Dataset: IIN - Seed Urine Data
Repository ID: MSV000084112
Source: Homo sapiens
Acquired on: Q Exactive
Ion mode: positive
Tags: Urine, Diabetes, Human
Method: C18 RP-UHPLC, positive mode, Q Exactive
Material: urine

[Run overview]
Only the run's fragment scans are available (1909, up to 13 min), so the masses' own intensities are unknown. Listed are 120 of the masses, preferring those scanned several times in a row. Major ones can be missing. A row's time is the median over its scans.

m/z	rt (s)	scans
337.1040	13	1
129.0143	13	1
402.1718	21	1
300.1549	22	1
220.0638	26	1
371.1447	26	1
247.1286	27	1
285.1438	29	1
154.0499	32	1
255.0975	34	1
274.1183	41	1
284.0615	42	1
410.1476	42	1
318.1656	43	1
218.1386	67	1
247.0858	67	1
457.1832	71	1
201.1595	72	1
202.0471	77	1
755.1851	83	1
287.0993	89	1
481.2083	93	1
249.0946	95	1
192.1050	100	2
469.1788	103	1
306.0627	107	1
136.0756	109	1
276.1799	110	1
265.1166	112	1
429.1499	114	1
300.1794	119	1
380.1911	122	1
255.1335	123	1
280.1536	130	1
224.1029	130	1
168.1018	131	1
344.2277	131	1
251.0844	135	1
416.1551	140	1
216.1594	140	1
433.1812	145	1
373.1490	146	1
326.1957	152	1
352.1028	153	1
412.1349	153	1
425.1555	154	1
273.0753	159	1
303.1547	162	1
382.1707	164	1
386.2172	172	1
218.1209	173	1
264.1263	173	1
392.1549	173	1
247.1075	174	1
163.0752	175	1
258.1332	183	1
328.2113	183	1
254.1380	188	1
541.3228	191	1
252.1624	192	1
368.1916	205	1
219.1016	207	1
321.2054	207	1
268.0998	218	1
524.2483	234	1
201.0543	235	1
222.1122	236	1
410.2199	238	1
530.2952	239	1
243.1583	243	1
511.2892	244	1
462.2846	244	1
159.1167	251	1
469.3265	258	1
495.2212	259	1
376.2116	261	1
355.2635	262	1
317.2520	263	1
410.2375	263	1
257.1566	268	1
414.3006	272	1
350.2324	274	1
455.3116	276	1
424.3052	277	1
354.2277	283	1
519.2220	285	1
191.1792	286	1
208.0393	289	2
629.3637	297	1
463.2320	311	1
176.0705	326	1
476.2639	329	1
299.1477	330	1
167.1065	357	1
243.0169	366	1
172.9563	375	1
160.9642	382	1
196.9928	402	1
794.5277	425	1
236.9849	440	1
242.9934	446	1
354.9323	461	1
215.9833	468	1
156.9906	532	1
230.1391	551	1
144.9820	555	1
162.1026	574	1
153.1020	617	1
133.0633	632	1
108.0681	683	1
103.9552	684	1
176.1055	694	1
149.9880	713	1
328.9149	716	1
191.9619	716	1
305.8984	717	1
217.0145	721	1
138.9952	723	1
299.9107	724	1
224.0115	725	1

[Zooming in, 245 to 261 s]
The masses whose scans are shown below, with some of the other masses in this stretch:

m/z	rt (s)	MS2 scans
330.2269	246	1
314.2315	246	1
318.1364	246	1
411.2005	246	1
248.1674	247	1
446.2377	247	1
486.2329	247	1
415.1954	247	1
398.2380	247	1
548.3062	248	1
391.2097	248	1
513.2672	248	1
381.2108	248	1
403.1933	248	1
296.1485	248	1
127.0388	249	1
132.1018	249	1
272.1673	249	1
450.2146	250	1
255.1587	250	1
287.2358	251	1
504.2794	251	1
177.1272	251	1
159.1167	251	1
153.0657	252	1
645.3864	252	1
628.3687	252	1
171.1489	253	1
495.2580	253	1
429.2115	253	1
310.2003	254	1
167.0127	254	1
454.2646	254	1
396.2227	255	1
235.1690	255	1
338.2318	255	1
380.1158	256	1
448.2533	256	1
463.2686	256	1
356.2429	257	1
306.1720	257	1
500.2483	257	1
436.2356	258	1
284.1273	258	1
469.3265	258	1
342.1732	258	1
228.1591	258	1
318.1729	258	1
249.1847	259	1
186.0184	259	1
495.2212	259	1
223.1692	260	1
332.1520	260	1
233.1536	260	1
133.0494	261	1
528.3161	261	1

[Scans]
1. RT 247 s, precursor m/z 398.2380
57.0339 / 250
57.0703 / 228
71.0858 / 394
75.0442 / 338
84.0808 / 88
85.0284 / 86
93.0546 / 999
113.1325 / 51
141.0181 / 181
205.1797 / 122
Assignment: Likely formula C17H32O9 ([M+NH4]+, ion C17H36NO9+). Another ion of the same compound would help confirm this. Confidence 0.89.
Peak assignments:
57.0339 C3H5O+
57.0703 C4H9+
71.0858 C5H11+
75.0442 C3H7O2+
85.0284 C4H5O2+
93.0546 C3H9O3+
113.1325 C8H17+
141.0181 C6H5O4+
205.1797 C11H25O3+

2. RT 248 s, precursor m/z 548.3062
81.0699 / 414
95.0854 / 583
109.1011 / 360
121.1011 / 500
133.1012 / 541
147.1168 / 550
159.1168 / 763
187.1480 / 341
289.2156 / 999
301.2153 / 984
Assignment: Likely formula C26H42O11 ([M+NH4]+, ion C26H46NO11+). Confidence 0.99.
Peak assignments:
81.0699 C6H9+
95.0854 C7H11+
109.1011 C8H13+
121.1011 C9H13+
133.1012 C10H13+
147.1168 C11H15+
159.1168 C12H15+
187.1480 C14H19+
289.2156 C19H29O2+
301.2153 C20H29O2+

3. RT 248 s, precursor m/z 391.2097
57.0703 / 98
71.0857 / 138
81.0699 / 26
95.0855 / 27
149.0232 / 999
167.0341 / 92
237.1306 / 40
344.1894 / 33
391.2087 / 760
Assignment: Likely formula C20H32O6 ([M+Na]+, ion C20H32NaO6+). A better scan would help confirm this. Confidence 0.87.
Peak assignments:
57.0703 C4H9+
71.0857 C5H11+
149.0232 C8H5O3+
167.0341 C8H7O4+
391.2087 C20H32NaO6+ (precursor)

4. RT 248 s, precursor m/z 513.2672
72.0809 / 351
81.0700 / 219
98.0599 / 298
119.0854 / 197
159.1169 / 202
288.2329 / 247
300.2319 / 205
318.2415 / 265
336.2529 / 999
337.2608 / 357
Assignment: Likely formula C26H40O10 ([M+H]+, ion C26H41O10+). A better scan would help confirm this. Confidence 0.77.
Peak assignments:
81.0700 C6H9+
119.0854 C9H11+
159.1169 C12H15+

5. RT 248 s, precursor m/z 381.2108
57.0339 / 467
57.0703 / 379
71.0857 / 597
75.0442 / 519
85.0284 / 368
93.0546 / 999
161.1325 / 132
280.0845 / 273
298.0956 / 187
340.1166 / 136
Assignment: Comes out with scan 1, and together they fit one molecule, C17H32O9, as [M+NH4]+ there and [M+H]+ here. That would make the ion C17H33O9+.
Peak assignments:
57.0339 C3H5O+
57.0703 C4H9+
71.0857 C5H11+
75.0442 C3H7O2+
85.0284 C4H5O2+
93.0546 C3H9O3+
161.1325 C12H17+

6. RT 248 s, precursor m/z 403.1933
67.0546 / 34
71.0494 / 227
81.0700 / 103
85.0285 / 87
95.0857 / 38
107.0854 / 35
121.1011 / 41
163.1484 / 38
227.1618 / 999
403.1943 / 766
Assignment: Appears at about the same time as scan 1, and together they fit one molecule, C17H32O9, as [M+NH4]+ there and [M+Na]+ here. The ion is then C17H32NaO9+.
Peak assignments:
71.0494 C4H7O+
81.0700 C6H9+
85.0285 C4H5O2+
121.1011 C9H13+
227.1618 C11H24NaO3+
403.1943 C17H32NaO9+ (precursor)

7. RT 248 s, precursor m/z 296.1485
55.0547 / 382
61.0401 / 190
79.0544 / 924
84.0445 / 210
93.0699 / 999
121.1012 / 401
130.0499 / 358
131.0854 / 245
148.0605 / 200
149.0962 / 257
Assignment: Likely formula C15H21NO5 ([M+H]+, ion C15H22NO5+). Confidence 0.91. Class: Carboxylic acids and derivatives.
Peak assignments:
55.0547 C4H7+
79.0544 C6H7+
84.0445 C4H6NO+
93.0699 C7H9+
121.1012 C9H13+
130.0499 C5H8NO3+
131.0854 C10H11+
148.0605 C5H10NO4+
149.0962 C10H13O+

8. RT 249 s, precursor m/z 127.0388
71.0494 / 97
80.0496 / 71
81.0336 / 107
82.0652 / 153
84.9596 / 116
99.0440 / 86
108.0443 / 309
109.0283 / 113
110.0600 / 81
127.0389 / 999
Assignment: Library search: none. Formula: undetermined. Neutral losses: H2O to 109.0283, CO to 99.0440, CH2O2 to 81.0336. By mass alone: 109.0283 C6H5O2+, 99.0440 C5H7O2+, 81.0336 C5H5O+, 71.0494 C4H7O+.

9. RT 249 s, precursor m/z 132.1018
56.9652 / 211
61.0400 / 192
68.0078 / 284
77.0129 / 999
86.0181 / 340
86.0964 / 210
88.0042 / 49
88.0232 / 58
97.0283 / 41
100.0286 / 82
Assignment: Likely formula C6H13NO2 ([M+H]+, ion C6H14NO2+). Some main peaks are unassigned, so the spectrum may be mixed.

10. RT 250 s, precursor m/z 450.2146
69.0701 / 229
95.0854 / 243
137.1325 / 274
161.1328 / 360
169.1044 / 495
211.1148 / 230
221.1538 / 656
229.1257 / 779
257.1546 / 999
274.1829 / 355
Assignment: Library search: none. Formula: undetermined. Neutral losses: C6H8O6 to 274.1829. By mass alone: 161.1328 C12H17+, 137.1325 C10H17+, 95.0854 C7H11+, 69.0701 C5H9+.

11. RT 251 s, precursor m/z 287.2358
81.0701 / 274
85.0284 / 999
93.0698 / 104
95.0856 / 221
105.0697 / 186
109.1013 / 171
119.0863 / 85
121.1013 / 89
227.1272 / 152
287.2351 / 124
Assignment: Best ion formula, uncertain: C20H31O+.

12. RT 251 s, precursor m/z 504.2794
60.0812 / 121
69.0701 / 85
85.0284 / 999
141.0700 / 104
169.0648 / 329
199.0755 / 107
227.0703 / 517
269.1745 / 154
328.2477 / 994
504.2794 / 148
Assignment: Best ion formula, uncertain: C24H42NO10+. A better scan would help confirm this. Confidence 0.77.
Peak assignments:
60.0812 C3H10N+
69.0701 C5H9+
85.0284 C4H5O2+
141.0700 C11H9+
169.0648 C12H9O+
199.0755 C13H11O2+
227.0703 C14H11O3+
269.1745 C15H25O4+
328.2477 C18H34NO4+
504.2794 C24H42NO10+ (precursor)

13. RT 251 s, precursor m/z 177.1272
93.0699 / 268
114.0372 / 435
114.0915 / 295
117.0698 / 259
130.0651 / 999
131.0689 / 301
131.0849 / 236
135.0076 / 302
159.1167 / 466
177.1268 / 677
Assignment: Composition C12H17O+; not identified further. A better scan would help confirm this. Some main peaks are unassigned, so the spectrum may be mixed.

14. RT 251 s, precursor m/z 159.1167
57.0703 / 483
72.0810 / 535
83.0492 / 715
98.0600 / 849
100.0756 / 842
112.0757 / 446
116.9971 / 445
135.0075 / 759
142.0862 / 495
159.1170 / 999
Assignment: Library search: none. Formula: undetermined. By mass alone: 57.0703 C4H9+.

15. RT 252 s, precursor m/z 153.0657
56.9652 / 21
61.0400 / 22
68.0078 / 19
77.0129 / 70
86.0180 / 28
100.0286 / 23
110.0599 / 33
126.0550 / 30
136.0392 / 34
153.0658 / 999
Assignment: Likely N1-Methyl-2-pyridone-5-carboxamide, Cn1cc(C(N)=O)ccc1=O (C7H8N2O2, [M+H]+). Confidence 0.86.
Ranked candidates for C7H8N2O2 [M+H]+:
N1-Methyl-2-pyridone-5-carboxamide, Cn1cc(C(N)=O)ccc1=O (0.86)
something else (0.14)
Peak assignments:
77.0129 C4HN2+ (C3H8O2 lost)
110.0599 C6H8NO+ (HNCO lost)
126.0550 C6H8NO2+ (HCN lost)
136.0392 C7H6NO2+ (NH3 lost)
153.0658 C7H9N2O2+ (precursor)

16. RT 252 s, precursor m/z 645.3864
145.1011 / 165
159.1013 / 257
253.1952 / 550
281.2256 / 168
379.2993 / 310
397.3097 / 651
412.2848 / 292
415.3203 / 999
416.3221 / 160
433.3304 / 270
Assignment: Best ion formula, uncertain: C33H57O12+. Confidence 0.59.
Peak assignments:
145.1011 C11H13+
159.1013 C8H15O3+
253.1952 C19H25+
281.2256 C21H29+
415.3203 C27H43O3+
433.3304 C27H45O4+

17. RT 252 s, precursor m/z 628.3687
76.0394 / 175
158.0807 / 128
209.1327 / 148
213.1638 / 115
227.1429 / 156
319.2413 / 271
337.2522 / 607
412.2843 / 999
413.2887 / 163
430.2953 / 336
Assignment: Likely formula C32H53NO11 ([M+H]+, ion C32H54NO11+). Confidence 0.96. Class: Steroids and steroid derivatives.
Ranked candidates for C32H53NO11 [M+H]+:
CC(CCC(=O)NCC(=O)O)C1CCC2C3C(O)CC4CC(OC5OC(CO)C(O)C(O)C5O)CCC4(C)C3CC(O)C12C (in silico) (0.18)
something else (0.82)
Peak assignments:
76.0394 C2H6NO2+
158.0807 C7H12NO3+
209.1327 C16H17+
213.1638 C16H21+
227.1429 C16H19O+
319.2413 C24H31+
337.2522 C24H33O+
430.2953 C26H40NO4+

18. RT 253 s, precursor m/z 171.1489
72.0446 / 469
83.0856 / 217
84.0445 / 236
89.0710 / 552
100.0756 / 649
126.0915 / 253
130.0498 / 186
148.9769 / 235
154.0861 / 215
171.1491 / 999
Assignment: Likely formula C9H18N2O ([M+H]+, ion C9H19N2O+). Confidence 0.83.
Peak assignments:
72.0446 C3H6NO+ (C6H13N lost)
83.0856 C6H11+ (C3H8N2O lost)
84.0445 C4H6NO+ (C5H13N lost)
89.0710 C3H9N2O+ (C6H10 lost)
100.0756 C5H10NO+ (C4H9N lost)
126.0915 C7H12NO+ (C2H7N lost)
171.1491 C9H19N2O+ (precursor)

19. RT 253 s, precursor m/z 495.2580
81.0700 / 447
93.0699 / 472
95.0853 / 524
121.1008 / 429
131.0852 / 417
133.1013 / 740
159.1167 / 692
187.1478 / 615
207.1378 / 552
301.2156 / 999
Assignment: Likely formula C26H38O9 ([M+H]+, ion C26H39O9+). Confidence 0.80.
Peak assignments:
81.0700 C6H9+
93.0699 C7H9+
95.0853 C7H11+
121.1008 C9H13+
131.0852 C10H11+
133.1013 C10H13+
159.1167 C12H15+
187.1478 C14H19+
207.1378 C13H19O2+
301.2156 C20H29O2+

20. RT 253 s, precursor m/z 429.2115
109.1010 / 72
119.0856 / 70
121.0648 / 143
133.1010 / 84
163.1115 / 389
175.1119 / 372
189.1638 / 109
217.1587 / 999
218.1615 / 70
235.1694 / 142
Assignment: Likely formula C21H32O9 ([M+H]+, ion C21H33O9+). Confidence 0.84.
Peak assignments:
109.1010 C8H13+
119.0856 C9H11+
121.0648 C8H9O+
133.1010 C10H13+
163.1115 C11H15O+
175.1119 C12H15O+
189.1638 C14H21+
217.1587 C15H21O+
235.1694 C15H23O2+

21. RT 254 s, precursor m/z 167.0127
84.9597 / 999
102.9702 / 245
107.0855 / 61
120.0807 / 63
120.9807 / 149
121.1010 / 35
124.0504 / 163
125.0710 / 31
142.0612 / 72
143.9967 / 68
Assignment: Likely inorganic or metal-containing ion. A better scan would help confirm this. Confidence 0.78.

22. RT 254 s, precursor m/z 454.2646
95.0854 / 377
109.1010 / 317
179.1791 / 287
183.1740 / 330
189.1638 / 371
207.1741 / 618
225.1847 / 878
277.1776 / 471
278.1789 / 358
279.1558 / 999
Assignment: Likely formula C20H36O10 ([M+NH4]+, ion C20H40NO10+). Confidence 0.92. Class: Fatty Acyls.
Peak assignments:
95.0854 C7H11+
109.1010 C8H13+
179.1791 C13H23+
183.1740 C12H23O+
189.1638 C14H21+
207.1741 C14H23O+
225.1847 C14H25O2+

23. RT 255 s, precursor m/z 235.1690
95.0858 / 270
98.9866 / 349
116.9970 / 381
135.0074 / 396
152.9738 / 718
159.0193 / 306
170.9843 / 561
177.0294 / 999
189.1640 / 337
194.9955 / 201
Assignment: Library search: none. Formula: undetermined. Neutral losses: CH2O2 to 189.1640. By mass alone: 95.0858 C7H11+.

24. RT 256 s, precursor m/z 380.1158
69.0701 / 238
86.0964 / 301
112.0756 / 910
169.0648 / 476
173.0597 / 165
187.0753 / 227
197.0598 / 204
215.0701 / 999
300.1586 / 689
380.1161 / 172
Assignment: Likely formula C18H21NO6S ([M+H]+, ion C18H22NO6S+). Confidence 0.72.
Ranked candidates for C18H21NO6S [M+H]+:
O=C(C=CC=CC=Cc1ccc(OS(=O)(=O)O)c(O)c1)N1CCCCC1 (in silico) (0.05)
O=C(C=CC=CC=Cc1ccc(O)c(OS(=O)(=O)O)c1)N1CCCCC1 (in silico) (0.05)
something else (0.90)
Peak assignments:
69.0701 C5H9+
86.0964 C5H12N+
112.0756 C6H10NO+
169.0648 C12H9O+
173.0597 C11H9O2+
187.0753 C12H11O2+
197.0598 C13H9O2+
215.0701 C13H11O3+
300.1586 C18H22NO3+ (SO3 lost)
380.1161 C18H22NO6S+ (precursor)

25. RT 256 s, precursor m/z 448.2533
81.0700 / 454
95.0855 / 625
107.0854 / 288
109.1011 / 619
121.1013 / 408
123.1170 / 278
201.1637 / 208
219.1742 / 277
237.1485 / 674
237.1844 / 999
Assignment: Likely formula C21H34O9 ([M+NH4]+, ion C21H38NO9+). Confidence 0.95.
Peak assignments:
81.0700 C6H9+
95.0855 C7H11+
107.0854 C8H11+
109.1011 C8H13+
121.1013 C9H13+
123.1170 C9H15+
201.1637 C15H21+
219.1742 C15H23O+
237.1485 C14H21O3+
237.1844 C15H25O2+

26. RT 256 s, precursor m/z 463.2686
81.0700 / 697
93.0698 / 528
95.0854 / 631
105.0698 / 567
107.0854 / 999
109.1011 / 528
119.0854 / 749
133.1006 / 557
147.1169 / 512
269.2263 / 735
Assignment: Best ion formula, uncertain: C26H39O7+. Confidence 0.59.
Peak assignments:
81.0700 C6H9+
93.0698 C7H9+
95.0854 C7H11+
105.0698 C8H9+
107.0854 C8H11+
109.1011 C8H13+
119.0854 C9H11+
133.1006 C10H13+
147.1169 C11H15+
269.2263 C20H29+

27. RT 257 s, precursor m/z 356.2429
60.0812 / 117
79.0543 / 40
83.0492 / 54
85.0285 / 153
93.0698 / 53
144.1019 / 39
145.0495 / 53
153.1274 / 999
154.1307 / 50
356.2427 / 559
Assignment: Likely formula C19H33NO5 ([M+H]+, ion C19H34NO5+). Confidence 0.82.
Peak assignments:
60.0812 C3H10N+
79.0543 C6H7+
83.0492 C5H7O+
85.0285 C4H5O2+
93.0698 C7H9+
145.0495 C6H9O4+
153.1274 C10H17O+
356.2427 C19H34NO5+ (precursor)

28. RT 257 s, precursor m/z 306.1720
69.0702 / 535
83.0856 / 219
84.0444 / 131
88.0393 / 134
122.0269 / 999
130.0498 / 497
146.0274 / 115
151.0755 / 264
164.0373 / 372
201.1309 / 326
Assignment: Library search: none. Formula candidates: C14H28NO4S+ 0.48. By mass alone: 130.0498 C5H8NO3+, 88.0393 C3H6NO2+, 84.0444 C4H6NO+, 83.0856 C6H11+, 69.0702 C5H9+.

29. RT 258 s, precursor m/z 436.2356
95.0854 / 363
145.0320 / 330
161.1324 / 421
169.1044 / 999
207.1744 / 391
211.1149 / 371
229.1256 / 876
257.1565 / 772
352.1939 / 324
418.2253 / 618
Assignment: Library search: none. Formula candidates: C20H38NO7S+ 0.59. Top candidate: [M+H]+ of C20H37NO7S. Under C20H38NO7S+: assigned product ions: 418.2253 C20H36NO6S+, 352.1939 C19H30NO3S+, 257.1565 C14H25O2S+, 229.1256 C12H21O2S+, 211.1149 C12H19OS+, 207.1744 C14H23O+, 169.1044 C10H17S+, 161.1324 C12H17+, 145.0320 C6H9O2S+, 95.0854 C7H11+. Neutral losses: H2O to 418.2253.

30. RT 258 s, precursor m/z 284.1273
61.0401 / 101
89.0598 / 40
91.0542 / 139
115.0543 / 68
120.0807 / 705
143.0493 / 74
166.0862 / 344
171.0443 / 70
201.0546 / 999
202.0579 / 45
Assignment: Likely O=C(Cc1ccccc1)NC(Cc1ccccc1)C(=O)O or a close isomer (C17H17NO3, [M+H]+). Confidence 0.77.
Ranked candidates for C17H17NO3 [M+H]+:
O=C(Cc1ccccc1)NC(Cc1ccccc1)C(=O)O (0.45)
something else (0.55)
Peak assignments:
91.0542 C7H7+
115.0543 C9H7+
120.0807 C8H10N+
143.0493 C10H7O+
166.0862 C9H12NO2+
171.0443 C11H7O2+
201.0546 C12H9O3+ (C5H9N lost)

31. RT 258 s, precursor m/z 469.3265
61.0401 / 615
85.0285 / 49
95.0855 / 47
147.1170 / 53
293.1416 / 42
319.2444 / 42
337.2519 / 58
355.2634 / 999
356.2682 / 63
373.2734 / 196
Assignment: Likely formula C25H41NO6 ([M+NH4]+, ion C25H45N2O6+). Confidence 0.81.
Ranked candidates for C25H41NO6 [M+NH4]+:
CC(CCC(=O)O)C1CCC2C3C(O)CC4CC(OC(N)=O)CCC4(C)C3CC(O)C12C (in silico) (0.22)
something else (0.78)
Peak assignments:
85.0285 C4H5O2+
95.0855 C7H11+
147.1170 C11H15+
337.2519 C24H33O+
355.2634 C24H35O2+
373.2734 C24H37O3+

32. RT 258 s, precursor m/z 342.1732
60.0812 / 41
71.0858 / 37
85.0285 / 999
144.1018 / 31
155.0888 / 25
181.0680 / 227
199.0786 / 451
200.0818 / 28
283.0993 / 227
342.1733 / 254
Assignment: Best ion formula, uncertain: C17H28NO4S+. A better scan would help confirm this. Confidence 0.89.
Peak assignments:
60.0812 C3H10N+
85.0285 C4H5O2+
181.0680 C10H13OS+
199.0786 C10H15O2S+
283.0993 C14H19O4S+ (C3H9N lost)
342.1733 C17H28NO4S+ (precursor)

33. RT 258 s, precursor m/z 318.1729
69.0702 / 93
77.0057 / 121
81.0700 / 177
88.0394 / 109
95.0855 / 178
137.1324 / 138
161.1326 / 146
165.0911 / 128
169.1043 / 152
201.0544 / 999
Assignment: Best ion formula, uncertain: C15H28NO4S+. A better scan would help confirm this. Confidence 0.79.
Peak assignments:
69.0702 C5H9+
77.0057 C2H5OS+
81.0700 C6H9+
88.0394 C3H6NO2+
95.0855 C7H11+
137.1324 C10H17+
161.1326 C12H17+
165.0911 C10H13O2+
169.1043 C10H17S+

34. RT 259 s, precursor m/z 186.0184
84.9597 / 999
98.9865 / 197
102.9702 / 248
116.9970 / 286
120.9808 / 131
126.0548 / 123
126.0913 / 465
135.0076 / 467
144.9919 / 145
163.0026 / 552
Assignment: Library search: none. Formula: undetermined.

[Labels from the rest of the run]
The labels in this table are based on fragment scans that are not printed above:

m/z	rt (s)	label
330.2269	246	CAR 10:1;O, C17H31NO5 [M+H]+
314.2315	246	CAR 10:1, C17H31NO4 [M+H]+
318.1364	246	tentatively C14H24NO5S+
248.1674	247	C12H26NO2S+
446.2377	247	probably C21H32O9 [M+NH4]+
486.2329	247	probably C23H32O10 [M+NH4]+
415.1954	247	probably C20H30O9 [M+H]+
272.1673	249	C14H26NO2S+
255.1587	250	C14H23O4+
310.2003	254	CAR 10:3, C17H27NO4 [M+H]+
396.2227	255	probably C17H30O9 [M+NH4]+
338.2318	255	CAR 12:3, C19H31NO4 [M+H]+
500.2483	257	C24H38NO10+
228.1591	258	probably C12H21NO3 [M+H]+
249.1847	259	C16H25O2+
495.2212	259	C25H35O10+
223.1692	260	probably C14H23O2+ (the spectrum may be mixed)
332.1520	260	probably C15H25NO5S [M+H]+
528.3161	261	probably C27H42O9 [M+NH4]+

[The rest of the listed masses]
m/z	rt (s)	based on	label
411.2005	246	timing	probably [M+H-H2O]+ of the molecule that gives 446.2377 (C21H32O9)
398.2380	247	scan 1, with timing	probably [M+NH4]+ of the molecule that gives 381.2108 (C17H32O9)
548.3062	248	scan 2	probably C26H42O11 [M+NH4]+
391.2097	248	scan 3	probably C20H32O6 [M+Na]+
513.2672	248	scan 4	probably C26H40O10 [M+H]+
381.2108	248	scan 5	probably C17H32O9 [M+H]+
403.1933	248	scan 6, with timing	probably [M+Na]+ of the molecule that gives 381.2108 (C17H32O9)
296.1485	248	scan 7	probably C15H21NO5 [M+H]+
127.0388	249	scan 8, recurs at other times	no label (perhaps background, or a peak's tail)
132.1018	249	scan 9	probably C6H13NO2 [M+H]+ (the spectrum may be mixed)
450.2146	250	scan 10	no label
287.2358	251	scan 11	tentatively C20H31O+
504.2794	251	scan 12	tentatively C24H42NO10+
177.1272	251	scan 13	probably C12H17O+ (the spectrum may be mixed)
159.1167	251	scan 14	no label
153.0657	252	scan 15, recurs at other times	likely N1-Methyl-2-pyridone-5-carboxamide, C7H8N2O2 [M+H]+ (perhaps background, or a peak's tail)
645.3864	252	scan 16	tentatively C33H57O12+
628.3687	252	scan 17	probably C32H53NO11 [M+H]+
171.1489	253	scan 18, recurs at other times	probably C9H18N2O [M+H]+ (perhaps background, or a peak's tail)
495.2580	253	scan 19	probably C26H38O9 [M+H]+
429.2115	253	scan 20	probably C21H32O9 [M+H]+
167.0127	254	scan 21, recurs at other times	probably an inorganic or metal-containing ion (perhaps background, or a peak's tail)
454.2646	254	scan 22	probably C20H36O10 [M+NH4]+
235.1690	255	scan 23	no label
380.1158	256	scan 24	probably C18H21NO6S [M+H]+
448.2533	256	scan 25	probably C21H34O9 [M+NH4]+
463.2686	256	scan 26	tentatively C26H39O7+
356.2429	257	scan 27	probably C19H33NO5 [M+H]+
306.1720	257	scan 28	no label
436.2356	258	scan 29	no label
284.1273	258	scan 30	likely O=C(Cc1ccccc1)NC(Cc1ccccc1)C(=O)O or an isomer, C17H17NO3 [M+H]+
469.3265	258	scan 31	probably C25H41NO6 [M+NH4]+
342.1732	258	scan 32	tentatively C17H28NO4S+
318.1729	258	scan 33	tentatively C15H28NO4S+
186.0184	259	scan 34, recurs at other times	no label (perhaps background, or a peak's tail)
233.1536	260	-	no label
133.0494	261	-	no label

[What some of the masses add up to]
- At 247 s, 2 masses probably come from one molecule, C21H32O9: 446.2377 [M+NH4]+ and 411.2005 [M+H-H2O]+.
- At 248 s, 3 masses probably come from one molecule, C17H32O9: 381.2108 [M+H]+, 403.1933 [M+Na]+ and 398.2380 [M+NH4]+.